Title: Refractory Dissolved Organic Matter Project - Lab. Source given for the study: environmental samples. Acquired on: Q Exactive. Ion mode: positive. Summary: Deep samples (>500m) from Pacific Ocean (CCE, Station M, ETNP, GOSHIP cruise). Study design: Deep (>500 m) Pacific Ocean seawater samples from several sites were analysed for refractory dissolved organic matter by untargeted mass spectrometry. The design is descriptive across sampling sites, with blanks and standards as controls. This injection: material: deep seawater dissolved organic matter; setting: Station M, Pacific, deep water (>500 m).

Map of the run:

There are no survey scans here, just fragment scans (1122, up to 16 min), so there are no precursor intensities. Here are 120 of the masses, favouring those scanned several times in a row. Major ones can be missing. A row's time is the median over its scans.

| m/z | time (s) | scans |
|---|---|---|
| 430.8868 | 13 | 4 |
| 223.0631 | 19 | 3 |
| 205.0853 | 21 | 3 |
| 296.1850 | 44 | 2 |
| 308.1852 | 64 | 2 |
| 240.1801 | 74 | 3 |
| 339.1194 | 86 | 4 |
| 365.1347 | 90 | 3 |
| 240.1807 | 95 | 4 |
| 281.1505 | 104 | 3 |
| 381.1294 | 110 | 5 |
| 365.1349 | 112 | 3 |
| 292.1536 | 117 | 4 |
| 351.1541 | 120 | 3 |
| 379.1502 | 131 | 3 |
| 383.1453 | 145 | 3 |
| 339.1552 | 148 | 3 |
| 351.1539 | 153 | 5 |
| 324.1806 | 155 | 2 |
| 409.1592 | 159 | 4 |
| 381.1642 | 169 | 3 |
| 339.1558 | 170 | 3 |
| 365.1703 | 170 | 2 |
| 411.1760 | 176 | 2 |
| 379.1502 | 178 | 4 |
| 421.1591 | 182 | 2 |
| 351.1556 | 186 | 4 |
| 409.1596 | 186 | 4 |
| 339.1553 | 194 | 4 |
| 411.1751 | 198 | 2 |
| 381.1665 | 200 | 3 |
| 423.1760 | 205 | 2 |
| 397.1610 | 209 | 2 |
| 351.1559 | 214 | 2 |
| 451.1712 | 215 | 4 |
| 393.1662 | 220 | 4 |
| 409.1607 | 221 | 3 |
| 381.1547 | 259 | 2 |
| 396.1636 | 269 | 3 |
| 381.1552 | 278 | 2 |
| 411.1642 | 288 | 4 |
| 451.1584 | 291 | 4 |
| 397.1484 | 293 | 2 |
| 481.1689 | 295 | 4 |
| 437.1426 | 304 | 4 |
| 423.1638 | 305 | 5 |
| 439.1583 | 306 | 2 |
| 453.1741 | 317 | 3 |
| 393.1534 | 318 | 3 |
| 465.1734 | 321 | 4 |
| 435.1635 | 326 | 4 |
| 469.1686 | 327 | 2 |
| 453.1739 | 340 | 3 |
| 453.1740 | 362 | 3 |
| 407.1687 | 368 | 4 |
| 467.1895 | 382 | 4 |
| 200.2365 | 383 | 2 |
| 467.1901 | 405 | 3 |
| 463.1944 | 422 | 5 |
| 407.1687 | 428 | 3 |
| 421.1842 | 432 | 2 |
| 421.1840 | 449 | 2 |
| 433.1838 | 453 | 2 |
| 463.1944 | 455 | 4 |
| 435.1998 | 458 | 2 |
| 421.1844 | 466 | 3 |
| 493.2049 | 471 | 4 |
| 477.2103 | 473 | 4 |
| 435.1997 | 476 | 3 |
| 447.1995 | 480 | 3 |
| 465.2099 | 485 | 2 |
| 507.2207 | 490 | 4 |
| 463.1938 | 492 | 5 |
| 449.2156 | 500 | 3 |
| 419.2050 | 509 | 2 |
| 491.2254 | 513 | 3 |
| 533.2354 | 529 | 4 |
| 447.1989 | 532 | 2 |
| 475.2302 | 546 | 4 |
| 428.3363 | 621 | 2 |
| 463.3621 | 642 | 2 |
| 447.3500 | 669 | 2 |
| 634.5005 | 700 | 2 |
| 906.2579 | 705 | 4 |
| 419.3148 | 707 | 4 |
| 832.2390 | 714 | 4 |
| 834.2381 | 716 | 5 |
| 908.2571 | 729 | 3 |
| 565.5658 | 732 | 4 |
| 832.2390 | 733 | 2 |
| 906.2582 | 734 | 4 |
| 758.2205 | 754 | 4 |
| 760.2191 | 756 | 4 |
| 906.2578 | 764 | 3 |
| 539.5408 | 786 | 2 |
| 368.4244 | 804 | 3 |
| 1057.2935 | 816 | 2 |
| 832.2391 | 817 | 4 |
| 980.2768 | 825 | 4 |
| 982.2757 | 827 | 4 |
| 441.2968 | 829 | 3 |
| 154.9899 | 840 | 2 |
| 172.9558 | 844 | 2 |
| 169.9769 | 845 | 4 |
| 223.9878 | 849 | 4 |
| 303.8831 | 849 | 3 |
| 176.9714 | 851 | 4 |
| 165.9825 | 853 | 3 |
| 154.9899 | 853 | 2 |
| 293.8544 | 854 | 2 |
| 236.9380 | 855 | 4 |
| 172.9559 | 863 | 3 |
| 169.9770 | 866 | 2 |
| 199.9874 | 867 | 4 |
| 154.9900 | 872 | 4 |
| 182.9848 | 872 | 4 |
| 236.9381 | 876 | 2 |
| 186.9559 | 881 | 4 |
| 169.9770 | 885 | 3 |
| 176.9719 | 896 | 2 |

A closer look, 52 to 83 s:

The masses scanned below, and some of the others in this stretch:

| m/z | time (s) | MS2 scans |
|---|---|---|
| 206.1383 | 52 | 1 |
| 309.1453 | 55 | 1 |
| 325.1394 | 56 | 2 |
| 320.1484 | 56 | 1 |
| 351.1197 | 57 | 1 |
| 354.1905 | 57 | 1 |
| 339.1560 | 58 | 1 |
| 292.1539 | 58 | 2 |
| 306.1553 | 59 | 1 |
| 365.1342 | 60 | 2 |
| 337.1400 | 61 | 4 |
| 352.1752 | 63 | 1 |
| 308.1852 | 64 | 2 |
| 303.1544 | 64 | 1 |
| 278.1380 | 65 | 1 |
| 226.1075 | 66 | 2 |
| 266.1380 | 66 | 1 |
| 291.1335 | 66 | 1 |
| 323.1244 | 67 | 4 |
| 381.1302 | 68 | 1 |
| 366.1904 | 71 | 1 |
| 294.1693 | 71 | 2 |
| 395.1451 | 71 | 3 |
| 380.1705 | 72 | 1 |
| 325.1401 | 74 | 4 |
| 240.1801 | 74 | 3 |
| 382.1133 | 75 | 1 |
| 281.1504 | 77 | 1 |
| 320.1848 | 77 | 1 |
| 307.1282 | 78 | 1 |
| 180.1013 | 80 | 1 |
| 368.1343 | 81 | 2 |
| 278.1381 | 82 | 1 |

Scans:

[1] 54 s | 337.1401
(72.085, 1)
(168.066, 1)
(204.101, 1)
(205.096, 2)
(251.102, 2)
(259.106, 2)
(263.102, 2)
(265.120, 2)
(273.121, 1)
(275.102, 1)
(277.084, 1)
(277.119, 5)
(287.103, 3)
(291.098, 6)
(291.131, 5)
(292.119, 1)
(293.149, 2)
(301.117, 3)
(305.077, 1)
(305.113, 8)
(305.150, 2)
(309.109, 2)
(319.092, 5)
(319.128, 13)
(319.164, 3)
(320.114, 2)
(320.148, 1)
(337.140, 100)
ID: Ion formula probably C16H21N2O6+.
Peak assignments: 337.140 C16H21N2O6+ (precursor) | 319.128 C16H19N2O5+ (H2O lost) | 305.113 C15H17N2O5+ (CH4O lost) | 301.117 C16H17N2O4+ (2 H2O lost) | 293.149 C15H21N2O4+ (CO2 lost) | 287.103 C15H15N2O4+ | 275.102 C14H15N2O4+ (C2H6O2 lost) | 263.102 C13H15N2O4+ (C3H6O2 lost) | 259.106 C14H15N2O3+ (C2H6O3 lost) | 251.102 C12H15N2O4+ (C4H6O2 lost) | 205.096 C11H13N2O2+ | 204.101 C12H14NO2+ | 168.066 C8H10NO3+

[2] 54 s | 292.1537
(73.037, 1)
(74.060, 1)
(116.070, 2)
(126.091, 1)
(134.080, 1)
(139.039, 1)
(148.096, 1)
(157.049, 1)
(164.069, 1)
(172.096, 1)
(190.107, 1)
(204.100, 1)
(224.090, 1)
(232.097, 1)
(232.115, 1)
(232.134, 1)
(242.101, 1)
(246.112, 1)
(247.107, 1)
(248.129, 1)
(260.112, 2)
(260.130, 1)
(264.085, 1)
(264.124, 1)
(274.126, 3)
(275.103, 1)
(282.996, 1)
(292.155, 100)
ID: Ion formula probably C16H22NO4+.

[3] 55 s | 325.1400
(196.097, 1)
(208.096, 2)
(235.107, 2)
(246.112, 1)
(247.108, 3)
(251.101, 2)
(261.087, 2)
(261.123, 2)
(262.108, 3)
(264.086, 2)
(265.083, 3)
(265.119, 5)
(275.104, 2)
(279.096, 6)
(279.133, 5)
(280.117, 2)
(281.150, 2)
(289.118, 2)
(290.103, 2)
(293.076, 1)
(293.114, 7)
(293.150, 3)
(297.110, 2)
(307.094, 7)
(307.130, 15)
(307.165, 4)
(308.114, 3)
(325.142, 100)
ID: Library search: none. No confident formula. Losses from the precursor: H2O to 307.130, CH4O to 293.114, CH2O2 to 279.133, C2H4O2 to 265.119.

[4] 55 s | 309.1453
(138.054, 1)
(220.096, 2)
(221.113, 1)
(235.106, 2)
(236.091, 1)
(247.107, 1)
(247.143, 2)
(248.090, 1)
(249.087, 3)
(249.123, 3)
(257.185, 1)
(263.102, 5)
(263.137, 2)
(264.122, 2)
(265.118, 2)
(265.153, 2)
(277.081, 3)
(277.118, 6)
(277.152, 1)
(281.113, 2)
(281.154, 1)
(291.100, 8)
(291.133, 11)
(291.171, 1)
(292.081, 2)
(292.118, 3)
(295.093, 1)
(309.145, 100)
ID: The ion is C15H21N2O5+.
Peak assignments: 309.145 C15H21N2O5+ (precursor) | 291.133 C15H19N2O4+ (H2O lost) | 281.113 C13H17N2O5+ (C2H4 lost) | 277.118 C14H17N2O4+ (CH4O lost) | 265.153 C14H21N2O3+ (CO2 lost) | 265.118 C13H17N2O4+ (C2H4O lost) | 264.122 C14H18NO4+ (CH3NO lost) | 263.137 C14H19N2O3+ (CH2O2 lost) | 263.102 C13H15N2O4+ (C2H6O lost) | 249.123 C13H17N2O3+ (C2H4O2 lost) | 249.087 C12H13N2O4+ (C3H8O lost) | 248.090 C13H14NO4+ (C2H7NO lost) | 247.143 C14H19N2O2+ (CH2O3 lost) | 247.107 C13H15N2O3+ (C2H6O2 lost) | 236.091 C12H14NO4+ (C3H7NO lost) | 221.113 C8H17N2O5+ (C7H4 lost) | 220.096 C12H14NO3+ (C3H7NO2 lost) | 138.054 C7H8NO2+

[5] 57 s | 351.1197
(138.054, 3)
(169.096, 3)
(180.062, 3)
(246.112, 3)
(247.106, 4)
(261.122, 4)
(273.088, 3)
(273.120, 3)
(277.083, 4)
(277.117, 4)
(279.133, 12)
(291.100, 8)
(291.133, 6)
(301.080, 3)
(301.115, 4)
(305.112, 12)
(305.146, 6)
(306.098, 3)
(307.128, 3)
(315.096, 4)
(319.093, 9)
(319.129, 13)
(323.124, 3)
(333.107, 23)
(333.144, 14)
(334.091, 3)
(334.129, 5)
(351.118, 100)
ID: Ion formula probably C19H20NaO5+.

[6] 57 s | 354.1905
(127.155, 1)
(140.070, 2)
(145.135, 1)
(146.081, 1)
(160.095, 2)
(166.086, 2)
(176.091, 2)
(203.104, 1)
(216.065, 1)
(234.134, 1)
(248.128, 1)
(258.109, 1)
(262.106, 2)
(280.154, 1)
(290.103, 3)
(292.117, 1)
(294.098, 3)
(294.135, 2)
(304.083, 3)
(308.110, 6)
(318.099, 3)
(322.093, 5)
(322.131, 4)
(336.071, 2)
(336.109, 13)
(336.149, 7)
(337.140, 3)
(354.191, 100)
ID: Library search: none. No confident formula. Small ions: 166.086 C9H12NO2+, 146.081 C6H12NO3+, 140.070 C7H10NO2+.

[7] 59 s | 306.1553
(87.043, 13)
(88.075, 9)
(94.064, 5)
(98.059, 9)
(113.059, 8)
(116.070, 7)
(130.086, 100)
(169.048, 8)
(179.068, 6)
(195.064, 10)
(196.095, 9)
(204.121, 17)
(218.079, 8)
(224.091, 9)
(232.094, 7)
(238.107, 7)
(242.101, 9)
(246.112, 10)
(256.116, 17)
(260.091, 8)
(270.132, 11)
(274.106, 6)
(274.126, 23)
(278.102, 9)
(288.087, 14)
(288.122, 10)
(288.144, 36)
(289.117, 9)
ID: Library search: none. No confident formula. Losses from the precursor: H2O to 288.144. Small ions: 130.086 C6H12NO2+, 116.070 C5H10NO2+, 94.064 C6H8N+, 88.075 C4H10NO+, 87.043 C4H7O2+.

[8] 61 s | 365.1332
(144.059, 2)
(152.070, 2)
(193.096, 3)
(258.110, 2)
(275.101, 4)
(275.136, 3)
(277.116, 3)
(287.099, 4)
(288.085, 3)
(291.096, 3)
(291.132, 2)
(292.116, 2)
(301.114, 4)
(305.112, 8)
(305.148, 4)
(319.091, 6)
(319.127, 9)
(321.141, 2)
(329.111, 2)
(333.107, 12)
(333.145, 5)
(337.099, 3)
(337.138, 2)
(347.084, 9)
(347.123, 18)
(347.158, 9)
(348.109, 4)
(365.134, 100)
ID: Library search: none. No confident formula. Losses from the precursor: H2O to 347.123, CH4O to 333.107, CH2O2 to 319.127, C2H4O2 to 305.112. Small ions: 152.070 C8H10NO2+.

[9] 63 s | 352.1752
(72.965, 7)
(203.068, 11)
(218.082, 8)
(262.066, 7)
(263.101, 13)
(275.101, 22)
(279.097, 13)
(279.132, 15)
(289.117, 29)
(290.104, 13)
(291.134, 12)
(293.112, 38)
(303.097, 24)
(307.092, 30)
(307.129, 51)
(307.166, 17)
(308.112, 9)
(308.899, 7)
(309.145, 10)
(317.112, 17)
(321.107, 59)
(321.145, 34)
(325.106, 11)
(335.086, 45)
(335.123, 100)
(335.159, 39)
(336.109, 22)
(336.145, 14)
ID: Likely metal adduct ion.

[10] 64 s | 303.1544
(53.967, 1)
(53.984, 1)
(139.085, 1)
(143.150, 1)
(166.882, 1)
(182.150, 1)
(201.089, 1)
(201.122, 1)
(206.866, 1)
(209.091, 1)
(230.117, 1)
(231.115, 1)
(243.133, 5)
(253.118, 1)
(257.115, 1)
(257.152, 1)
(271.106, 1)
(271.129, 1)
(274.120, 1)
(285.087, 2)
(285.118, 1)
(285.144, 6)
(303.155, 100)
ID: Ion formula probably C13H23N2O6+.
Peak assignments: 303.155 C13H23N2O6+ (precursor) | 285.144 C13H21N2O5+ (H2O lost) | 271.129 C12H19N2O5+ (CH4O lost) | 253.118 C12H17N2O4+ | 243.133 C11H19N2O4+ (C2H4O2 lost) | 209.091 C10H13N2O3+ | 201.122 C9H17N2O3+ | 139.085 C7H11N2O+
Ranked candidates for C13H22N2O6 [M+H]+: CN=C1CC(O)(CO)CC(NC(C(=O)O)C(C)O)=C1OC 0.06 | COC1=C(NCC(C)O)CC(O)(CO)CC1=NCC(=O)O 0.05 | Mycosporine-ornithine, COC1=C(NCCCC(N)C(=O)O)CC(O)(CO)CC1=O 0.04 | COC1=C(NCCO)CC(O)(CO)CC1=[N+](C)CC(=O)[O-] 0.04 | none of these 0.81

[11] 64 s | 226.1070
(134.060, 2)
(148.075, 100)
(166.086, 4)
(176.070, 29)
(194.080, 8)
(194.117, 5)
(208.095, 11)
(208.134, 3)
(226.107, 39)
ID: The ion is C11H16NO4+.
Peak assignments: 226.107 C11H16NO4+ (precursor) | 208.095 C11H14NO3+ (H2O lost) | 194.080 C10H12NO3+ (CH4O lost) | 176.070 C10H10NO2+ | 148.075 C9H10NO+ (C2H6O3 lost)

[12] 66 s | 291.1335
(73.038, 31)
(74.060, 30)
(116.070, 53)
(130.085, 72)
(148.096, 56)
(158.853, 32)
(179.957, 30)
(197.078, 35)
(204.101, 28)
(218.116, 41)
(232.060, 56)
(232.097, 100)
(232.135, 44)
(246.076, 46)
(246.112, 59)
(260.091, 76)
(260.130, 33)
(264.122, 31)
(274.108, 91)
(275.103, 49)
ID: The ion is C15H19N2O4+.
Peak assignments: 264.122 C14H18NO4+ (HCN lost) | 260.091 C14H14NO4+ (CH5N lost) | 246.112 C14H16NO3+ (CH3NO lost) | 246.076 C13H12NO4+ (C2H7N lost) | 232.097 C13H14NO3+ (C2H5NO lost) | 232.060 C12H10NO4+ (C3H9N lost) | 218.116 C13H16NO2+ (C2H3NO2 lost) | 204.101 C12H14NO2+ (C3H5NO2 lost) | 148.096 C6H14NO3+ | 130.085 C6H12NO2+ | 116.070 C5H10NO2+ | 74.060 C3H8NO+

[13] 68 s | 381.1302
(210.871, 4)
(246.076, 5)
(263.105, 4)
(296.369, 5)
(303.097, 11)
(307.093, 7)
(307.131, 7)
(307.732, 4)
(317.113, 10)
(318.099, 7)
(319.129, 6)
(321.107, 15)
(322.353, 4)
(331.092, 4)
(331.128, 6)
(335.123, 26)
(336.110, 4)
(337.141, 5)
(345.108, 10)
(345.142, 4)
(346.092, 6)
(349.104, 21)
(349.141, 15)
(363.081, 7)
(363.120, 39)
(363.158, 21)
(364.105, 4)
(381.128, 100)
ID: Ion formula probably C20H22NaO6+. A better scan would help confirm this.
Peak assignments: 381.128 C20H22NaO6+ (precursor) | 363.120 C20H20NaO5+ (H2O lost) | 349.104 C19H18NaO5+ (CH4O lost) | 321.107 C18H18NaO4+ (C2H4O2 lost) | 319.129 C19H20NaO3+ (CH2O3 lost) | 317.113 C19H18NaO3+ (CH2O2 + H2O lost) | 307.093 C17H16NaO4+ (C3H6O2 lost) | 303.097 C18H16NaO3+ (C2H6O3 lost)

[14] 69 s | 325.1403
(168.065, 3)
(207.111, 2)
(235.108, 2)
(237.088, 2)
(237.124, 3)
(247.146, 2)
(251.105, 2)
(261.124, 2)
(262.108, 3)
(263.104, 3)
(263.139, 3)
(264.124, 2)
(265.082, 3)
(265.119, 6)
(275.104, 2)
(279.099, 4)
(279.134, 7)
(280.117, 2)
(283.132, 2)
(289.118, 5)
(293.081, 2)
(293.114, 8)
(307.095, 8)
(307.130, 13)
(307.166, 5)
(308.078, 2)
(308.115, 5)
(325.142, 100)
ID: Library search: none. No confident formula. Losses from the precursor: H2O to 307.130, CH4O to 293.114, CH2O2 to 279.134, C2H4O2 to 265.119. Small ions: 168.065 C8H10NO3+.

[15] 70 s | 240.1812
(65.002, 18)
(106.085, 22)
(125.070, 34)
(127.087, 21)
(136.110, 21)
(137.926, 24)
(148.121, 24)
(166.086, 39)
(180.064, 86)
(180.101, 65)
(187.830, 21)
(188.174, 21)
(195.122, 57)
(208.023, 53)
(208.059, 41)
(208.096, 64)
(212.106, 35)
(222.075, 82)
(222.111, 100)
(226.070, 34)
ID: Ion formula probably C10H26NO5+. A better scan would help confirm this.

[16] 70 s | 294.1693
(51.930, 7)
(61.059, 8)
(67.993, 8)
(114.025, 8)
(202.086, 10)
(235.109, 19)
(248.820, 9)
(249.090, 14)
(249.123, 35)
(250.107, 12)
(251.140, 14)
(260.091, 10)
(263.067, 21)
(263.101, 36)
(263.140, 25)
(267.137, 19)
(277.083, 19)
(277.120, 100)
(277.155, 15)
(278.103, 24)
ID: Likely metal adduct ion.

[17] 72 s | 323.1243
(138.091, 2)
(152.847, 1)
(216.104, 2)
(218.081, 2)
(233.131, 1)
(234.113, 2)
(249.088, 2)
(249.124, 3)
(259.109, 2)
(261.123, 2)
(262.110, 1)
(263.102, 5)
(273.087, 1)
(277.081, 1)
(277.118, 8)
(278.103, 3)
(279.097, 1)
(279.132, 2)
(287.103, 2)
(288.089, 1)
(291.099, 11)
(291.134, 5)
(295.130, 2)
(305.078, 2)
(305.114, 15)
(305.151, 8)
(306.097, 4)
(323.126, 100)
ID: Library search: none. No confident formula. Losses from the precursor: H2O to 305.114, CH4O to 291.099, CH2O2 to 277.118, C2H4O2 to 263.102. Small ions: 138.091 C8H12NO+.

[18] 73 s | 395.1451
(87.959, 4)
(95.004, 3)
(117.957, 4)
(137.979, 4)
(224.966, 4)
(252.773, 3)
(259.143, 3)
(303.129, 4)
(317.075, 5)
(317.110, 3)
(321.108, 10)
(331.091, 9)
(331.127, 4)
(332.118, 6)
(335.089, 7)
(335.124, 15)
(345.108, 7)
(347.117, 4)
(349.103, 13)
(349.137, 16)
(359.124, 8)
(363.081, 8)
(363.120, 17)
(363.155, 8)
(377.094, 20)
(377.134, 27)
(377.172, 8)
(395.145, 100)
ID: Ion formula probably C21H24NaO6+.

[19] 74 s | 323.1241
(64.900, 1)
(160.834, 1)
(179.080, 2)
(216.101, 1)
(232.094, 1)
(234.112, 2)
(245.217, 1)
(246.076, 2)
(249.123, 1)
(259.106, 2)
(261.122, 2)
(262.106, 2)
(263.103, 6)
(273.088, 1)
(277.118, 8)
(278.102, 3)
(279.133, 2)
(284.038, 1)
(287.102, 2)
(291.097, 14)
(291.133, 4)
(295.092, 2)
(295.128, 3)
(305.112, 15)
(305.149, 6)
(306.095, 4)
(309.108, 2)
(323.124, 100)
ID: Ion formula probably C15H19N2O6+.
Peak assignments: 323.124 C15H19N2O6+ (precursor) | 309.108 C14H17N2O6+ (CH2 lost) | 306.095 C15H16NO6+ (NH3 lost) | 305.112 C15H17N2O5+ (H2O lost) | 295.128 C14H19N2O5+ (CO lost) | 295.092 C13H15N2O6+ (C2H4 lost) | 291.097 C14H15N2O5+ (CH4O lost) | 287.102 C15H15N2O4+ (2 H2O lost) | 279.133 C14H19N2O4+ (CO2 lost) | 278.102 C14H16NO5+ (CH3NO lost) | 277.118 C14H17N2O4+ (CH2O2 lost) | 262.106 C14H16NO4+ (CH3NO2 lost) | 261.122 C14H17N2O3+ (CH2O3 lost) | 259.106 C14H15N2O3+ (CH2O2 + H2O lost) | 249.123 C13H17N2O3+ (C2H2O3 lost) | 246.076 C13H12NO4+ (C2H7NO2 lost) | 234.112 C13H16NO3+ (C2H3NO3 lost) | 216.101 C13H14NO2+ | 179.080 C9H11N2O2+

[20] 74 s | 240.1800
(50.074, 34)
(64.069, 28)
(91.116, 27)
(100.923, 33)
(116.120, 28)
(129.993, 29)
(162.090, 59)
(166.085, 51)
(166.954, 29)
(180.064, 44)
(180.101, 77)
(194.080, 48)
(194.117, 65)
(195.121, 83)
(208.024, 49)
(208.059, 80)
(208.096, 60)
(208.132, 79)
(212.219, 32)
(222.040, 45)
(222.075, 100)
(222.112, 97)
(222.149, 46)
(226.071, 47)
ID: Ion formula probably C10H26NO5+. A better scan would help confirm this.

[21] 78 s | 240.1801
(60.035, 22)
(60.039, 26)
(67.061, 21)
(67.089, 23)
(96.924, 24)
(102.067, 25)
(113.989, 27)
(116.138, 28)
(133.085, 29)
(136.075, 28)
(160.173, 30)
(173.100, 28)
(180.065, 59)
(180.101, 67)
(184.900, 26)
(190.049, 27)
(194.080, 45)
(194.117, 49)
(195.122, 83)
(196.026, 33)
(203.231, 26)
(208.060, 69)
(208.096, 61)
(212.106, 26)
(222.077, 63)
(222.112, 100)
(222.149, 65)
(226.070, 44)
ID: Ion formula probably C10H26NO5+. A better scan would help confirm this.

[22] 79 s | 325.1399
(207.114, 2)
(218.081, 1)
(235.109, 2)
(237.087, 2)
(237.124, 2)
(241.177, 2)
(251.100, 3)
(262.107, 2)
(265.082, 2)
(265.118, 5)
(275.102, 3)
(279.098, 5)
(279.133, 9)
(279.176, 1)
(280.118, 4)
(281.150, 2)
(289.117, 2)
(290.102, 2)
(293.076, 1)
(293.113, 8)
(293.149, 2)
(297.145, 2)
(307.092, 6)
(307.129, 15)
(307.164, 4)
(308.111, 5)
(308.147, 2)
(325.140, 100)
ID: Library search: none. Tentative formulas, best first: C15H21N2O6+, score 0.64. Top candidate: [M+H]+ of C15H20N2O6. Under C15H21N2O6+: peaks explained: 308.111 C15H18NO6+, 307.129 C15H19N2O5+, 293.113 C14H17N2O5+, 290.102 C15H16NO5+, 289.117 C15H17N2O4+, 281.150 C14H21N2O4+, 280.118 C14H18NO5+, 279.133 C14H19N2O4+, 275.102 C14H15N2O4+, 265.118 C13H17N2O4+, 265.082 C12H13N2O5+, 262.107 C14H16NO4+, 237.087 C11H13N2O4+, 218.081 C12H12NO3+. Losses from the precursor: H2O to 307.129, CH4O to 293.113, C2H6O to 279.098, C2H4O2 to 265.118.

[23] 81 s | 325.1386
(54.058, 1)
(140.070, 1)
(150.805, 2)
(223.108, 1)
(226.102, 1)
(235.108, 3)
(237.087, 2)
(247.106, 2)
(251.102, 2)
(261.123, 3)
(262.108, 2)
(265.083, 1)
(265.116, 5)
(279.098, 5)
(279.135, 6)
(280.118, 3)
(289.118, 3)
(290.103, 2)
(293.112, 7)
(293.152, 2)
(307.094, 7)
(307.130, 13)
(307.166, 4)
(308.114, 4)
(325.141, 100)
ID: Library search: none. No confident formula. Losses from the precursor: CH4O to 293.112, 2 H2O to 289.118, C2H4O2 to 265.116, CH2O2 + H2O to 261.123. Small ions: 140.070 C7H10NO2+.

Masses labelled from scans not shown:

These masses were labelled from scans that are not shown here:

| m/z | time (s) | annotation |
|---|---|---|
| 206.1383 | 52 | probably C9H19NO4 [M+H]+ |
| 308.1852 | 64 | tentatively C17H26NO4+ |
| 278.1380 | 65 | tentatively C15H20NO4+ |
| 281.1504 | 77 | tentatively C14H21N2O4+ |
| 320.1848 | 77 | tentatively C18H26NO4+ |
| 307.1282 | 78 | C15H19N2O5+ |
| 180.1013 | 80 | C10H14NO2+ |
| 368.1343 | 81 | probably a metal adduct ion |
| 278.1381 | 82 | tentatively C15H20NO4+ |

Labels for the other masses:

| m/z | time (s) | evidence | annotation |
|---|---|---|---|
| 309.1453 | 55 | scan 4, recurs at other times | C15H21N2O5+ (perhaps background, or a peak's tail) |
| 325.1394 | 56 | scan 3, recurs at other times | unknown (perhaps background, or a peak's tail) |
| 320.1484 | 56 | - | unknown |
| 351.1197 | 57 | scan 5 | tentatively C19H20NaO5+ |
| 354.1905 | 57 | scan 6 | unknown |
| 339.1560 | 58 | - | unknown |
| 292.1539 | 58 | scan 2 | tentatively C16H22NO4+ |
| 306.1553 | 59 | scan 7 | unknown |
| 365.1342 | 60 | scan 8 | unknown |
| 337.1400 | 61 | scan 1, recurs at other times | tentatively C16H21N2O6+ (perhaps background, or a peak's tail) |
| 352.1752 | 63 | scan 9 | probably a metal adduct ion |
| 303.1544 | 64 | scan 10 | tentatively C13H23N2O6+ |
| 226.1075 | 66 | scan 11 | C11H16NO4+ |
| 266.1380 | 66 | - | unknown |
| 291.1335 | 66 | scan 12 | C15H19N2O4+ |
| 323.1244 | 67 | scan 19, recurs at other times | tentatively C15H19N2O6+ (perhaps background, or a peak's tail) |
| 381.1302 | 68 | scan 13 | tentatively C20H22NaO6+ |
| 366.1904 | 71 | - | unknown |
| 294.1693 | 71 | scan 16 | probably a metal adduct ion |
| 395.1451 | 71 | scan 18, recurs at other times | tentatively C21H24NaO6+ (perhaps background, or a peak's tail) |
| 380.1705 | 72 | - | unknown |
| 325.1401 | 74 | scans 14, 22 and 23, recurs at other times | unknown (perhaps background, or a peak's tail) |
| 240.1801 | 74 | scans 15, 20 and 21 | tentatively C10H26NO5+ |
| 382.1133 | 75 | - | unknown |